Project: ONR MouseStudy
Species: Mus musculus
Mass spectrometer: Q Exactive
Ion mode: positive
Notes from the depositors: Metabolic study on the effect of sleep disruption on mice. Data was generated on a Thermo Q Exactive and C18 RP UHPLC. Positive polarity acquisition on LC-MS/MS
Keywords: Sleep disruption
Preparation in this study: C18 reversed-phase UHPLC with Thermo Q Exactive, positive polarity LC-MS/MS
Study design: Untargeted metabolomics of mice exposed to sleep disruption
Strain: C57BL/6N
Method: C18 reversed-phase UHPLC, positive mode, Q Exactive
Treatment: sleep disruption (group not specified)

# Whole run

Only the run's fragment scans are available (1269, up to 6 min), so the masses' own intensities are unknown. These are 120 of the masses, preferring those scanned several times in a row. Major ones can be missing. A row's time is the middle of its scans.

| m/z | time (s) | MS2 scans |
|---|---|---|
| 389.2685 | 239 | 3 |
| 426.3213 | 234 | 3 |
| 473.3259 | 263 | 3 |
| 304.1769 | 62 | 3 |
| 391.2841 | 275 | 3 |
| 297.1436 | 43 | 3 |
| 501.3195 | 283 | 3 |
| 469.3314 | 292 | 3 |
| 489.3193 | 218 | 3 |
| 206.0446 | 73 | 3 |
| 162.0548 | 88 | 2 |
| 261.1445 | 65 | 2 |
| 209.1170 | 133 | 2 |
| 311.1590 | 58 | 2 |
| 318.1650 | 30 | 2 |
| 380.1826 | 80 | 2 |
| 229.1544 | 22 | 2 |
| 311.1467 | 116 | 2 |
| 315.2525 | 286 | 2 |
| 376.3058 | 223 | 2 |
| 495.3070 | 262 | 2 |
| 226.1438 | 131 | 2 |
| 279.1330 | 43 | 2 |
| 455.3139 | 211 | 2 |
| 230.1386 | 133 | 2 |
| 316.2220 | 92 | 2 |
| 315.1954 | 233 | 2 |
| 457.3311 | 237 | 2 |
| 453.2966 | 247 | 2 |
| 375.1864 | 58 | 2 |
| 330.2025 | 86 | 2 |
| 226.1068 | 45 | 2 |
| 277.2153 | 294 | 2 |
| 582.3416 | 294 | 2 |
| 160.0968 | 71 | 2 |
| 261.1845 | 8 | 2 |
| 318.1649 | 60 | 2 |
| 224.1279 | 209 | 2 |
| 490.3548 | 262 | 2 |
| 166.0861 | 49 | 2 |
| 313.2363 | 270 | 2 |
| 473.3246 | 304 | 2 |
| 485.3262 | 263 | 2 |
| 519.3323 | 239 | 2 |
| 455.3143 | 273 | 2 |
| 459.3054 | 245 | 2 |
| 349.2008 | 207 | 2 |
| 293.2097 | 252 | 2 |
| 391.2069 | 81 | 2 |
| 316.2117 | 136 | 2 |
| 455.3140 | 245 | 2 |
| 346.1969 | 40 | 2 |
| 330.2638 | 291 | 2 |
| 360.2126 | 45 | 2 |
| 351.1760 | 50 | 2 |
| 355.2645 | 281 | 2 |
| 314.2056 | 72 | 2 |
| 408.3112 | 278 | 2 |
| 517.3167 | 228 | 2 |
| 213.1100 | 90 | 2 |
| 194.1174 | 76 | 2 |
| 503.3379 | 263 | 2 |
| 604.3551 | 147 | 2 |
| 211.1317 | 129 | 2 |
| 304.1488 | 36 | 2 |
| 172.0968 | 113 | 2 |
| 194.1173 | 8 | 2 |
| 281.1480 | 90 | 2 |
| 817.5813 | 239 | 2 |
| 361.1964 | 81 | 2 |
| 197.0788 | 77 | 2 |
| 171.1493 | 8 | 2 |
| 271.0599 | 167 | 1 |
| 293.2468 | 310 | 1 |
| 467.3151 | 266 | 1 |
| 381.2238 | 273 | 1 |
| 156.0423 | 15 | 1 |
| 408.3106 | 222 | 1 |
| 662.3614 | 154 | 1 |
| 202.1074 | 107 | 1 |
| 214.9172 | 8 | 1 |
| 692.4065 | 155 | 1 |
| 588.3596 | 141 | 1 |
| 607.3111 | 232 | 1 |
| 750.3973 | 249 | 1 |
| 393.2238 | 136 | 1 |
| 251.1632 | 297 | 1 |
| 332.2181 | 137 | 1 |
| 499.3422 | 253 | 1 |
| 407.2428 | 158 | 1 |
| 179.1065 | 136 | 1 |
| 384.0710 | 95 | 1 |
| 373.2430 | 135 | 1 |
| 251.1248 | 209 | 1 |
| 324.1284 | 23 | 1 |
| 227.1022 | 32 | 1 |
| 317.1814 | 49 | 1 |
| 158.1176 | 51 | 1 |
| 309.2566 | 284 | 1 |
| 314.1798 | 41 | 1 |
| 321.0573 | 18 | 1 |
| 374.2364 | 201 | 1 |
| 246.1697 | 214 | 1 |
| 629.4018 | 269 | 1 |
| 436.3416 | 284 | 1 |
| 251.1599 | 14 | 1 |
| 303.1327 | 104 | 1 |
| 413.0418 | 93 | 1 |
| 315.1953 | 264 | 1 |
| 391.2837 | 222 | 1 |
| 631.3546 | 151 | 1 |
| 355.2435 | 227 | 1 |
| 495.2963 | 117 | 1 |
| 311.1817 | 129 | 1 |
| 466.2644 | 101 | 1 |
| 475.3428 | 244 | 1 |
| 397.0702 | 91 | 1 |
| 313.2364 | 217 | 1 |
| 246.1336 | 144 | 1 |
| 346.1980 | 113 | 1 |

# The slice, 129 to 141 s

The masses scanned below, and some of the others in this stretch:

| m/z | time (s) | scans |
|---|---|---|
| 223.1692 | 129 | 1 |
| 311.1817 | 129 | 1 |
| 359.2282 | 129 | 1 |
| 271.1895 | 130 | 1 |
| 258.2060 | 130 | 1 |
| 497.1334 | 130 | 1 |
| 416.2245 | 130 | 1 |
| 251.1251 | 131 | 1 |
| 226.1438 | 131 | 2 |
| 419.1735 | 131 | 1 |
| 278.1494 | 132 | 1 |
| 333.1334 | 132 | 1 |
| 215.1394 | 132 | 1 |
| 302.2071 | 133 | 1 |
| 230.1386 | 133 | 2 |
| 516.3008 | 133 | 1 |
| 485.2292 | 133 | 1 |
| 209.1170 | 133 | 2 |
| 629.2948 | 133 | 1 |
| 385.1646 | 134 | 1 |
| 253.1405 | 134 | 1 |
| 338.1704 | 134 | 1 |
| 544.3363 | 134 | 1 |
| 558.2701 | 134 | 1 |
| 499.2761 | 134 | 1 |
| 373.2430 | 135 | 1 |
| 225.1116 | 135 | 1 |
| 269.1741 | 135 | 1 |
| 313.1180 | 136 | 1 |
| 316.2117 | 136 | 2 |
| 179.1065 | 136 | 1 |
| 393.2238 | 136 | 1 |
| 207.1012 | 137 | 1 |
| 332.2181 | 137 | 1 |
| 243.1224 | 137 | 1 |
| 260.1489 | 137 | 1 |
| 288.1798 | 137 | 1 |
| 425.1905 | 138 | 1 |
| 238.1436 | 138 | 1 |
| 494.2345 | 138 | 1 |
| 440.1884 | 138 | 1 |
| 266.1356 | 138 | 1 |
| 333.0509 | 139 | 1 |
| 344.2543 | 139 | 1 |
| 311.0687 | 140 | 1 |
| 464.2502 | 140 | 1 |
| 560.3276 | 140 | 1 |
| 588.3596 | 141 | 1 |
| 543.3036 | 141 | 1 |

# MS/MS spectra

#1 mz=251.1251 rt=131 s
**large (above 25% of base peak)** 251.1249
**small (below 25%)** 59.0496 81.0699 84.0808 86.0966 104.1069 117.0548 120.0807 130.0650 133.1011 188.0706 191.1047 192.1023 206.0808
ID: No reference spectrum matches. No formula scored well. Neutral losses: C2H4O2 to 191.1047. By mass alone: 130.0650 C9H8N+, 120.0807 C8H10N+, 117.0548 C5H9O3+, 104.1069 C5H14NO+, 86.0966 C5H12N+, 84.0808 C5H10N+, 81.0699 C6H9+, 59.0496 C3H7O+. Often a marker: 130.0650 (indole methylene), 120.0807 (phenylalanine immonium), 104.1069 (choline); isomers are possible.

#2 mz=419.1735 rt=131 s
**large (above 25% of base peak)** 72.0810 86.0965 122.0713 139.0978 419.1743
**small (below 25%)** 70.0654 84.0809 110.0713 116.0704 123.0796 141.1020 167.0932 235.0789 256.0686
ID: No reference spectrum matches. Formula candidates: C20H27N4O4S+ 0.20. By mass alone: 116.0704 C5H10NO2+, 86.0965 C5H12N+, 84.0809 C5H10N+, 72.0810 C4H10N+, 70.0654 C4H8N+. Often a marker: 86.0965 (leucine or isoleucine immonium), 70.0654 (proline immonium); isomers are possible.

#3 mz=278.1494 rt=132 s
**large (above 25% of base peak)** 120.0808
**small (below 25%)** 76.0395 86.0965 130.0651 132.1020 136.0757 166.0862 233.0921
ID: Tentative composition C14H20N3O3+.
Peak assignments:
233.0921 = C12H13N2O3+ loss of C2H7N
166.0862 = C9H12NO2+
136.0757 = C8H10NO+
130.0651 = C9H8N+
120.0808 = C8H10N+
86.0965 = C5H12N+
76.0395 = C2H6NO2+

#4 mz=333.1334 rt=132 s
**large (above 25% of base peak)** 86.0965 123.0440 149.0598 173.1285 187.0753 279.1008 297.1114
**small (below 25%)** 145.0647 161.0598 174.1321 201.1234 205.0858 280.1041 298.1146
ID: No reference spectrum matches. No formula scored well. Neutral losses: 2 H2O to 297.1114, 3 H2O to 279.1008, C6H10O4 to 187.0753. By mass alone: 86.0965 C5H12N+. Often a marker: 86.0965 (leucine or isoleucine immonium); isomers are possible.

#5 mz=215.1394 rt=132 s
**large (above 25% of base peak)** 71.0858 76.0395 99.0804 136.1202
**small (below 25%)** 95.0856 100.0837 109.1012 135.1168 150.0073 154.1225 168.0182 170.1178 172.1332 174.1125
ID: Tentative composition C10H19N2O3+.
Peak assignments:
174.1125 = C8H16NO3+ loss of C2H3N
172.1332 = C9H18NO2+ loss of HNCO
154.1225 = C9H16NO+ loss of CH3NO2
99.0804 = C6H11O+
76.0395 = C2H6NO2+
71.0858 = C5H11+

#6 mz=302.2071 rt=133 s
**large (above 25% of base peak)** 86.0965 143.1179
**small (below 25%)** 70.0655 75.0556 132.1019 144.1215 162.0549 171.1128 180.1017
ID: Likely formula C14H27N3O4 ([M+H]+, ion C14H28N3O4+).
Candidates for C14H27N3O4 [M+H]+, with the chance of each:
Gly-Ile-Ile, CCC(C)C(NC(=O)C(NC(=O)CN)C(C)CC)C(=O)O (0.17)
Gly-Leu-Ile, CCC(C)C(NC(=O)C(CC(C)C)NC(=O)CN)C(=O)O (0.05)
Gly-Ile-Leu, CCC(C)C(NC(=O)CN)C(=O)NC(CC(C)C)C(=O)O (0.04)
none of these (0.74)
Peak assignments:
171.1128 = C8H15N2O2+
162.0549 = C9H8NO2+
143.1179 = C7H15N2O+
132.1019 = C6H14NO2+
86.0965 = C5H12N+
75.0556 = C2H7N2O+

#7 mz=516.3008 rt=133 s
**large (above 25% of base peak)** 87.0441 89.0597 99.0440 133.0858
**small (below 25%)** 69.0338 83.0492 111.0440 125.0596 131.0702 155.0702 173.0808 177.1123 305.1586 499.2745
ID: Tentative composition C22H46NO12+.
Candidates for C22H42O12 [M+NH4]+, with the chance of each:
OCCOCCOCCOCCOC1COC2C(OCCOCCOCCOCCO)COC12 (0.28)
O=C(CCCCC(=O)OCCOCCOCCOCCO)OCCOCCOCCOCCO (0.06)
OCCOCCOCCOCCOCCOC1COC2C(OCCOCCOCCO)COC12 (in silico) (0.03)
none of these (0.63)
Peak assignments:
499.2745 = C22H43O12+ loss of NH3
177.1123 = C8H17O4+
173.0808 = C8H13O4+
155.0702 = C8H11O3+
133.0858 = C6H13O3+
131.0702 = C6H11O3+
125.0596 = C7H9O2+
111.0440 = C6H7O2+
99.0440 = C5H7O2+
89.0597 = C4H9O2+
87.0441 = C4H7O2+
83.0492 = C5H7O+
69.0338 = C4H5O+

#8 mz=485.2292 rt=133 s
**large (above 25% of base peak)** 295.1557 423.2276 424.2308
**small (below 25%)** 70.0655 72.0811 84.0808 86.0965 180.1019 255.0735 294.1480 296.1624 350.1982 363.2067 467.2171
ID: Tentative composition C26H33N2O7+.
Peak assignments:
467.2171 = C26H31N2O6+ loss of H2O
423.2276 = C25H31N2O4+ loss of CH2O3
363.2067 = C23H27N2O2+
350.1982 = C22H26N2O2+•
296.1624 = C16H24O5+•
295.1557 = C19H21NO2+•
294.1480 = C19H20NO2+
255.0735 = C11H13NO6+•
180.1019 = C10H14NO2+
86.0965 = C5H12N+
84.0808 = C5H10N+
72.0811 = C4H10N+
70.0655 = C4H8N+

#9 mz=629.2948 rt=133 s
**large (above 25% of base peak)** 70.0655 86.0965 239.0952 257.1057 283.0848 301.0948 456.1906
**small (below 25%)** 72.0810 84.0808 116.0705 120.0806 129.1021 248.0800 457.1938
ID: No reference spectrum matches. No formula scored well. By mass alone: 120.0806 C8H10N+, 116.0705 C5H10NO2+, 86.0965 C5H12N+, 84.0808 C5H10N+, 72.0810 C4H10N+, 70.0655 C4H8N+. Often a marker: 86.0965 (leucine or isoleucine immonium), 84.0808 (lysine or pipecolate immonium), 70.0655 (proline immonium); isomers are possible.

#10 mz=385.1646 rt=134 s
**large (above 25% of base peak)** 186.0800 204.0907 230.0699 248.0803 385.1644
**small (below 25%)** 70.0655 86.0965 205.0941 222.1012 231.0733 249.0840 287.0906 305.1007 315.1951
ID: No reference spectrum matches. No formula scored well. By mass alone: 86.0965 C5H12N+, 70.0655 C4H8N+.

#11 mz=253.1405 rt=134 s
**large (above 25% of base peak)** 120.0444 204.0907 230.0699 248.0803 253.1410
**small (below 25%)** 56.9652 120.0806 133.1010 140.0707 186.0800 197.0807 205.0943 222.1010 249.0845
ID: The ion is C12H22NaO4+. This ion alone may not settle the call. Much of the strong signal is not assigned to this ion.

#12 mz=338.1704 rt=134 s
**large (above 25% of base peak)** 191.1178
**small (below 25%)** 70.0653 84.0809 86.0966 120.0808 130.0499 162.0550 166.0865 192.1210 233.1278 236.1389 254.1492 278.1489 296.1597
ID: Best formula C16H23N3O5 as [M+H]+; not identified further.
Peak assignments:
296.1597 = C14H22N3O4+ loss of C2H2O
278.1489 = C14H20N3O3+ loss of C2H4O2
254.1492 = C12H20N3O3+ loss of C4H4O2
236.1389 = C12H18N3O2+
233.1278 = C13H17N2O2+
191.1178 = C11H15N2O+
166.0865 = C9H12NO2+
162.0550 = C9H8NO2+
130.0499 = C5H8NO3+
120.0808 = C8H10N+
86.0966 = C5H12N+
84.0809 = C5H10N+
70.0653 = C4H8N+

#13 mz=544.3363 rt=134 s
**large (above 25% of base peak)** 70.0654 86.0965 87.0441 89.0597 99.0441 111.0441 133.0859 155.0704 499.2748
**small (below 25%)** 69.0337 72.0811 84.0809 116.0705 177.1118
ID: Tentative composition C24H50NO12+.
Peak assignments:
499.2748 = C22H43O12+ loss of C2H7N
177.1118 = C8H17O4+
155.0704 = C8H11O3+
133.0859 = C6H13O3+
111.0441 = C6H7O2+
99.0441 = C5H7O2+
89.0597 = C4H9O2+
87.0441 = C4H7O2+
69.0337 = C4H5O+

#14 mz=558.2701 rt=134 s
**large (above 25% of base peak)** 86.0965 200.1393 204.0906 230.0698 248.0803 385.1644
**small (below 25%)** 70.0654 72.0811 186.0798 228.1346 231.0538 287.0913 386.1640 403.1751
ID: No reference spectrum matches. No formula scored well. By mass alone: 86.0965 C5H12N+, 72.0811 C4H10N+, 70.0654 C4H8N+. Often a marker: 86.0965 (leucine or isoleucine immonium), 70.0654 (proline immonium); isomers are possible.

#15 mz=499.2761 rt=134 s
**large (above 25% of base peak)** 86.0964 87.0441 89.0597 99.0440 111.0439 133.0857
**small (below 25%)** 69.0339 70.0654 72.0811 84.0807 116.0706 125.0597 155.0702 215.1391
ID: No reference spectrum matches. No formula scored well. By mass alone: 116.0706 C5H10NO2+, 89.0597 C4H9O2+, 87.0441 C4H7O2+, 86.0964 C5H12N+, 84.0807 C5H10N+, 72.0811 C4H10N+, 70.0654 C4H8N+, 69.0339 C4H5O+. Often a marker: 89.0597 (polyethylene glycol unit), 86.0964 (leucine or isoleucine immonium), 70.0654 (proline immonium); isomers are possible.

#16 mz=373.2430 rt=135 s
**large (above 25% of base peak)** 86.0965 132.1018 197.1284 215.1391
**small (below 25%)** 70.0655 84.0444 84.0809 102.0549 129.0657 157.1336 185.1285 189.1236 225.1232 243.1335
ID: Likely formula C17H32N4O5 ([M+H]+, ion C17H33N4O5+). Class: Polypeptides.
Peak assignments:
243.1335 = C11H19N2O4+
225.1232 = C11H17N2O3+
215.1391 = C10H19N2O3+
197.1284 = C10H17N2O2+
189.1236 = C8H17N2O3+
185.1285 = C9H17N2O2+
157.1336 = C8H17N2O+
132.1018 = C6H14NO2+
129.0657 = C5H9N2O2+
102.0549 = C4H8NO2+
86.0965 = C5H12N+
84.0809 = C5H10N+
84.0444 = C4H6NO+
70.0655 = C4H8N+

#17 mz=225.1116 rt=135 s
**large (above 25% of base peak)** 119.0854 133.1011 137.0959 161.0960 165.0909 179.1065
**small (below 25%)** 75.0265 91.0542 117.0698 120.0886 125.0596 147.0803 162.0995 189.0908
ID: The ion is C12H17O4+.
Peak assignments:
189.0908 = C12H13O2+ loss of 2 H2O
179.1065 = C11H15O2+ loss of CH2O2
165.0909 = C10H13O2+ loss of C2H4O2
161.0960 = C11H13O+ loss of CH2O2 + H2O
147.0803 = C10H11O+ loss of C2H6O3
137.0959 = C9H13O+ loss of C3H4O3
133.1011 = C10H13+ loss of C2H4O4
125.0596 = C7H9O2+
119.0854 = C9H11+
117.0698 = C9H9+
91.0542 = C7H7+

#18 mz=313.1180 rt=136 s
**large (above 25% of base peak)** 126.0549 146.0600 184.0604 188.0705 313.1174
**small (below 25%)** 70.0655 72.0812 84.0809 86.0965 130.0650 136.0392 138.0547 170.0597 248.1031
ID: Likely formula C17H16N2O4 ([M+H]+, ion C17H17N2O4+).
Candidates for C17H16N2O4 [M+H]+, with the chance of each:
Calipyridone C, Cc1cc(O)cc(=O)n1C(Cc1c[nH]c2ccccc12)C(=O)O (0.50)
2-(2,6-dihydroxyanilino)-3-(1H-indol-3-yl)propanoic acid, O=C(O)C(Cc1c[nH]c2ccccc12)Nc1c(O)cccc1O (0.03)
none of these (0.47)
Peak assignments:
313.1174 = C17H17N2O4+ (precursor)
188.0705 = C11H10NO2+
184.0604 = C8H10NO4+
170.0597 = C11H8NO+
146.0600 = C9H8NO+
138.0547 = C7H8NO2+
136.0392 = C7H6NO2+
130.0650 = C9H8N+
126.0549 = C6H8NO2+
84.0809 = C5H10N+
72.0812 = C4H10N+
70.0655 = C4H8N+

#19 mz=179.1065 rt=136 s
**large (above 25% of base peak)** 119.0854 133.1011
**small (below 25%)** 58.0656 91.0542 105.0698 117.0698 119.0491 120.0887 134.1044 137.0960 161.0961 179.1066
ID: Likely formula C11H14O2 ([M+H]+, ion C11H15O2+).
Peak assignments:
179.1066 = C11H15O2+ (precursor)
161.0961 = C11H13O+ loss of H2O
137.0960 = C9H13O+ loss of C2H2O
133.1011 = C10H13+ loss of CH2O2
119.0854 = C9H11+ loss of C2H4O2
119.0491 = C8H7O+ loss of C3H8O
117.0698 = C9H9+ loss of C2H6O2
105.0698 = C8H9+ loss of C3H6O2
91.0542 = C7H7+ loss of C4H8O2

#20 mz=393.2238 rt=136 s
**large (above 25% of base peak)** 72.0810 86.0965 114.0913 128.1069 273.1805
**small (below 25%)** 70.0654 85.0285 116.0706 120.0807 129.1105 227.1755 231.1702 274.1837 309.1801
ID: Likely formula C17H32N2O8 ([M+H]+, ion C17H33N2O8+). Class: Carboxylic acids and derivatives.
Peak assignments:
309.1801 = C16H25N2O4+
273.1805 = C13H25N2O4+
231.1702 = C11H23N2O3+
227.1755 = C12H23N2O2+
128.1069 = C7H14NO+
120.0807 = C8H10N+
116.0706 = C5H10NO2+
114.0913 = C6H12NO+
86.0965 = C5H12N+
85.0285 = C4H5O2+
72.0810 = C4H10N+
70.0654 = C4H8N+

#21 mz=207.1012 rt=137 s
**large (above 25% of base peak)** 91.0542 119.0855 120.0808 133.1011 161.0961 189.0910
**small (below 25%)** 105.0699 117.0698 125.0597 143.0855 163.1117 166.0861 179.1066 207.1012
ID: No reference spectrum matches. No formula scored well. Neutral losses: H2O to 189.0910, CO to 179.1066, CH2O2 to 161.0961, C2H2O3 to 133.1011. By mass alone: 143.0855 C11H11+, 133.1011 C10H13+, 119.0855 C9H11+, 117.0698 C9H9+, 105.0699 C8H9+, 91.0542 C7H7+. Often a marker: 91.0542 (benzyl or tropylium); isomers are possible.

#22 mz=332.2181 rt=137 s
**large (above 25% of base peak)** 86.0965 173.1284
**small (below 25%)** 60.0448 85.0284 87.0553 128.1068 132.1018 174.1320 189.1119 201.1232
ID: Likely formula C15H29N3O5 ([M+H]+, ion C15H30N3O5+). Class: Carboxylic acids and derivatives.
Candidates for C15H29N3O5 [M+H]+, with the chance of each:
Ser-Ile-Ile, CCC(C)C(NC(=O)C(NC(=O)C(N)CO)C(C)CC)C(=O)O (0.16)
Ser-Ile-Leu, CCC(C)C(NC(=O)C(N)CO)C(=O)NC(CC(C)C)C(=O)O (0.10)
Ser-Leu-Leu, CC(C)CC(NC(=O)C(CC(C)C)NC(=O)C(N)CO)C(=O)O (0.04)
Ser-Leu-Ile, CCC(C)C(NC(=O)C(CC(C)C)NC(=O)C(N)CO)C(=O)O (0.04)
none of these (0.66)
Peak assignments:
201.1232 = C9H17N2O3+
173.1284 = C8H17N2O2+
132.1018 = C6H14NO2+
87.0553 = C3H7N2O+
86.0965 = C5H12N+
60.0448 = C2H6NO+

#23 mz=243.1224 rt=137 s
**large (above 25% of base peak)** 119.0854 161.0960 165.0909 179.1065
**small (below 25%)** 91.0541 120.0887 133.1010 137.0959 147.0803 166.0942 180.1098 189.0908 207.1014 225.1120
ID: The ion is C12H19O5+.
Peak assignments:
225.1120 = C12H17O4+ loss of H2O
207.1014 = C12H15O3+ loss of 2 H2O
189.0908 = C12H13O2+ loss of 3 H2O
179.1065 = C11H15O2+ loss of CH2O2 + H2O
165.0909 = C10H13O2+ loss of C2H6O3
161.0960 = C11H13O+
147.0803 = C10H11O+
137.0959 = C9H13O+
133.1010 = C10H13+
119.0854 = C9H11+
91.0541 = C7H7+

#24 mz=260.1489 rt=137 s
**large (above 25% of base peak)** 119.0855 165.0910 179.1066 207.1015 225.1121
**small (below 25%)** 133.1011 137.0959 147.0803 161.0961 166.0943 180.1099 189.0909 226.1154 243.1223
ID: Likely formula C12H18O5 ([M+NH4]+, ion C12H22NO5+).
Peak assignments:
243.1223 = C12H19O5+ loss of NH3
225.1121 = C12H17O4+ loss of H2O + NH3
207.1015 = C12H15O3+ loss of 2 H2O + NH3
189.0909 = C12H13O2+
179.1066 = C11H15O2+
165.0910 = C10H13O2+
161.0961 = C11H13O+
147.0803 = C10H11O+
137.0959 = C9H13O+
133.1011 = C10H13+
119.0855 = C9H11+

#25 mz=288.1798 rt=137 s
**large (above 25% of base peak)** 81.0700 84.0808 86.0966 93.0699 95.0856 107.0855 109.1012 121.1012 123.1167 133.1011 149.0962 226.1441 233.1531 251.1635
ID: Tentative composition C14H26NO5+.
Peak assignments:
226.1441 = C12H20NO3+ loss of C2H6O2
149.0962 = C10H13O+
133.1011 = C10H13+
123.1167 = C9H15+
121.1012 = C9H13+
109.1012 = C8H13+
107.0855 = C8H11+
95.0856 = C7H11+
93.0699 = C7H9+
81.0700 = C6H9+

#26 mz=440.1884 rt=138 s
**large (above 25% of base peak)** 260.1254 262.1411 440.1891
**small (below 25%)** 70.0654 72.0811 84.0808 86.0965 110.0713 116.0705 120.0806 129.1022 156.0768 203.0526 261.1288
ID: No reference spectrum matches. No formula scored well. Neutral losses: C6H12O6 to 260.1254. By mass alone: 120.0806 C8H10N+, 116.0705 C5H10NO2+, 86.0965 C5H12N+, 84.0808 C5H10N+, 72.0811 C4H10N+, 70.0654 C4H8N+. Often a marker: 86.0965 (leucine or isoleucine immonium), 84.0808 (lysine or pipecolate immonium), 70.0654 (proline immonium); isomers are possible.

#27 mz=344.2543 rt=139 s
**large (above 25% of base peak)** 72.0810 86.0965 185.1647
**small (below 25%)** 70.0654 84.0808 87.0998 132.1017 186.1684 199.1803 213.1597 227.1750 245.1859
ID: Likely formula C17H33N3O4 ([M+H]+, ion C17H34N3O4+). Class: Polypeptides.
Candidates for C17H33N3O4 [M+H]+, with the chance of each:
Val-Ile-Ile, CCC(C)C(NC(=O)C(NC(=O)C(N)C(C)C)C(C)CC)C(=O)O (0.06)
Val-Ile-Leu, CCC(C)C(NC(=O)C(N)C(C)C)C(=O)NC(CC(C)C)C(=O)O (0.04)
Val-Leu-Ile, CCC(C)C(NC(=O)C(CC(C)C)NC(=O)C(N)C(C)C)C(=O)O (0.03)
none of these (0.87)
Peak assignments:
245.1859 = C12H25N2O3+ loss of C5H9NO
213.1597 = C11H21N2O2+
199.1803 = C11H23N2O+
185.1647 = C10H21N2O+
86.0965 = C5H12N+
84.0808 = C5H10N+
72.0810 = C4H10N+
70.0654 = C4H8N+

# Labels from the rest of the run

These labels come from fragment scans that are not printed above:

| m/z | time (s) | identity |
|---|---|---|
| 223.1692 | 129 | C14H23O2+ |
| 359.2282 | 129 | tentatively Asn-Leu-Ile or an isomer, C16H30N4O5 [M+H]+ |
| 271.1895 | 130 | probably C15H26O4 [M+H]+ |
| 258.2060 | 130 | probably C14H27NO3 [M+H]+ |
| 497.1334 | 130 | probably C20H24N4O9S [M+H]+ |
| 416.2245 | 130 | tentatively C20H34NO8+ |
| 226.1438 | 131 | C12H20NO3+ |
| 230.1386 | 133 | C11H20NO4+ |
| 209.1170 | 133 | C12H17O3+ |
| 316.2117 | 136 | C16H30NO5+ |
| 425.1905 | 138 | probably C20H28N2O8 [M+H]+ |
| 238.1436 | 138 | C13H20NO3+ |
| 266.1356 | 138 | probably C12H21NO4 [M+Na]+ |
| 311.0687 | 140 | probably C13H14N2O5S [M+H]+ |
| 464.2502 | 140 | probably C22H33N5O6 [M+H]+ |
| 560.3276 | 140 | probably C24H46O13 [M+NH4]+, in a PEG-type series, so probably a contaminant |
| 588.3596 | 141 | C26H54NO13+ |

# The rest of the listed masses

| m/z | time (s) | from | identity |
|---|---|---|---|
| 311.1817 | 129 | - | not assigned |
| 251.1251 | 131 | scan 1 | not assigned |
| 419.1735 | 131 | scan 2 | not assigned |
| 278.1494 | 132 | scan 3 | tentatively C14H20N3O3+ |
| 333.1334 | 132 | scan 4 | not assigned |
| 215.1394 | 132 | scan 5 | tentatively C10H19N2O3+ |
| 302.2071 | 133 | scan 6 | probably C14H27N3O4 [M+H]+ |
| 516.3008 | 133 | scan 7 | tentatively C22H46NO12+, in a PEG-type series, so probably a contaminant |
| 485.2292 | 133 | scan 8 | tentatively C26H33N2O7+ |
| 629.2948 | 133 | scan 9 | not assigned |
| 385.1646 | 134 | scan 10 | not assigned |
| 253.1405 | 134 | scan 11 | probably C12H22NaO4+ (the spectrum may be mixed) |
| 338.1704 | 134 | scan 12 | probably C16H23N3O5 [M+H]+ |
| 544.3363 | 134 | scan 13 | tentatively C24H50NO12+ |
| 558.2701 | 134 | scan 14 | not assigned |
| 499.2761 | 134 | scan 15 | not assigned |
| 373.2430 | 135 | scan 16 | probably C17H32N4O5 [M+H]+ |
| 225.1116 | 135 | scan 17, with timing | probably [M+H-H2O]+ of the molecule that gives 260.1489 (C12H18O5) |
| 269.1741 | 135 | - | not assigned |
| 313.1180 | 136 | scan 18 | probably C17H16N2O4 [M+H]+ |
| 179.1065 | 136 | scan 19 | probably C11H14O2 [M+H]+ |
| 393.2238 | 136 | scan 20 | probably C17H32N2O8 [M+H]+ |
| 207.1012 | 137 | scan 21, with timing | probably [M+H-2H2O]+ of the molecule that gives 260.1489 (C12H18O5) |
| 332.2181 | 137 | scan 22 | probably C15H29N3O5 [M+H]+ |
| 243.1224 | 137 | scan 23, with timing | probably [M+H]+ of the molecule that gives 260.1489 (C12H18O5) |
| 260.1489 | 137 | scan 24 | probably C12H18O5 [M+NH4]+ |
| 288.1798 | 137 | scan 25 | tentatively C14H26NO5+ |
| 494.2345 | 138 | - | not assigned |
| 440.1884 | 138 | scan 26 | not assigned |
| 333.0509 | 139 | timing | probably [M+Na]+ of the molecule that gives 311.0687 (C13H14N2O5S) |
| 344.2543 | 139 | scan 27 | probably C17H33N3O4 [M+H]+ |
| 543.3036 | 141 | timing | probably [M+H]+ of the molecule that gives 560.3276 (C24H46O13), in a PEG-type series, so probably a contaminant |

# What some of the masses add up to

- At 137 s, 4 masses probably come from one molecule, C12H18O5: 260.1489 [M+NH4]+, 243.1224 [M+H]+, 225.1116 [M+H-H2O]+ and 207.1012 [M+H-2H2O]+.
- At 140 s, 2 masses probably come from one molecule, C13H14N2O5S: 311.0687 [M+H]+ and 333.0509 [M+Na]+.
- At 140 s, 2 masses probably come from one molecule, C24H46O13, in a PEG-type series, so probably a contaminant: 560.3276 [M+NH4]+ and 543.3036 [M+H]+.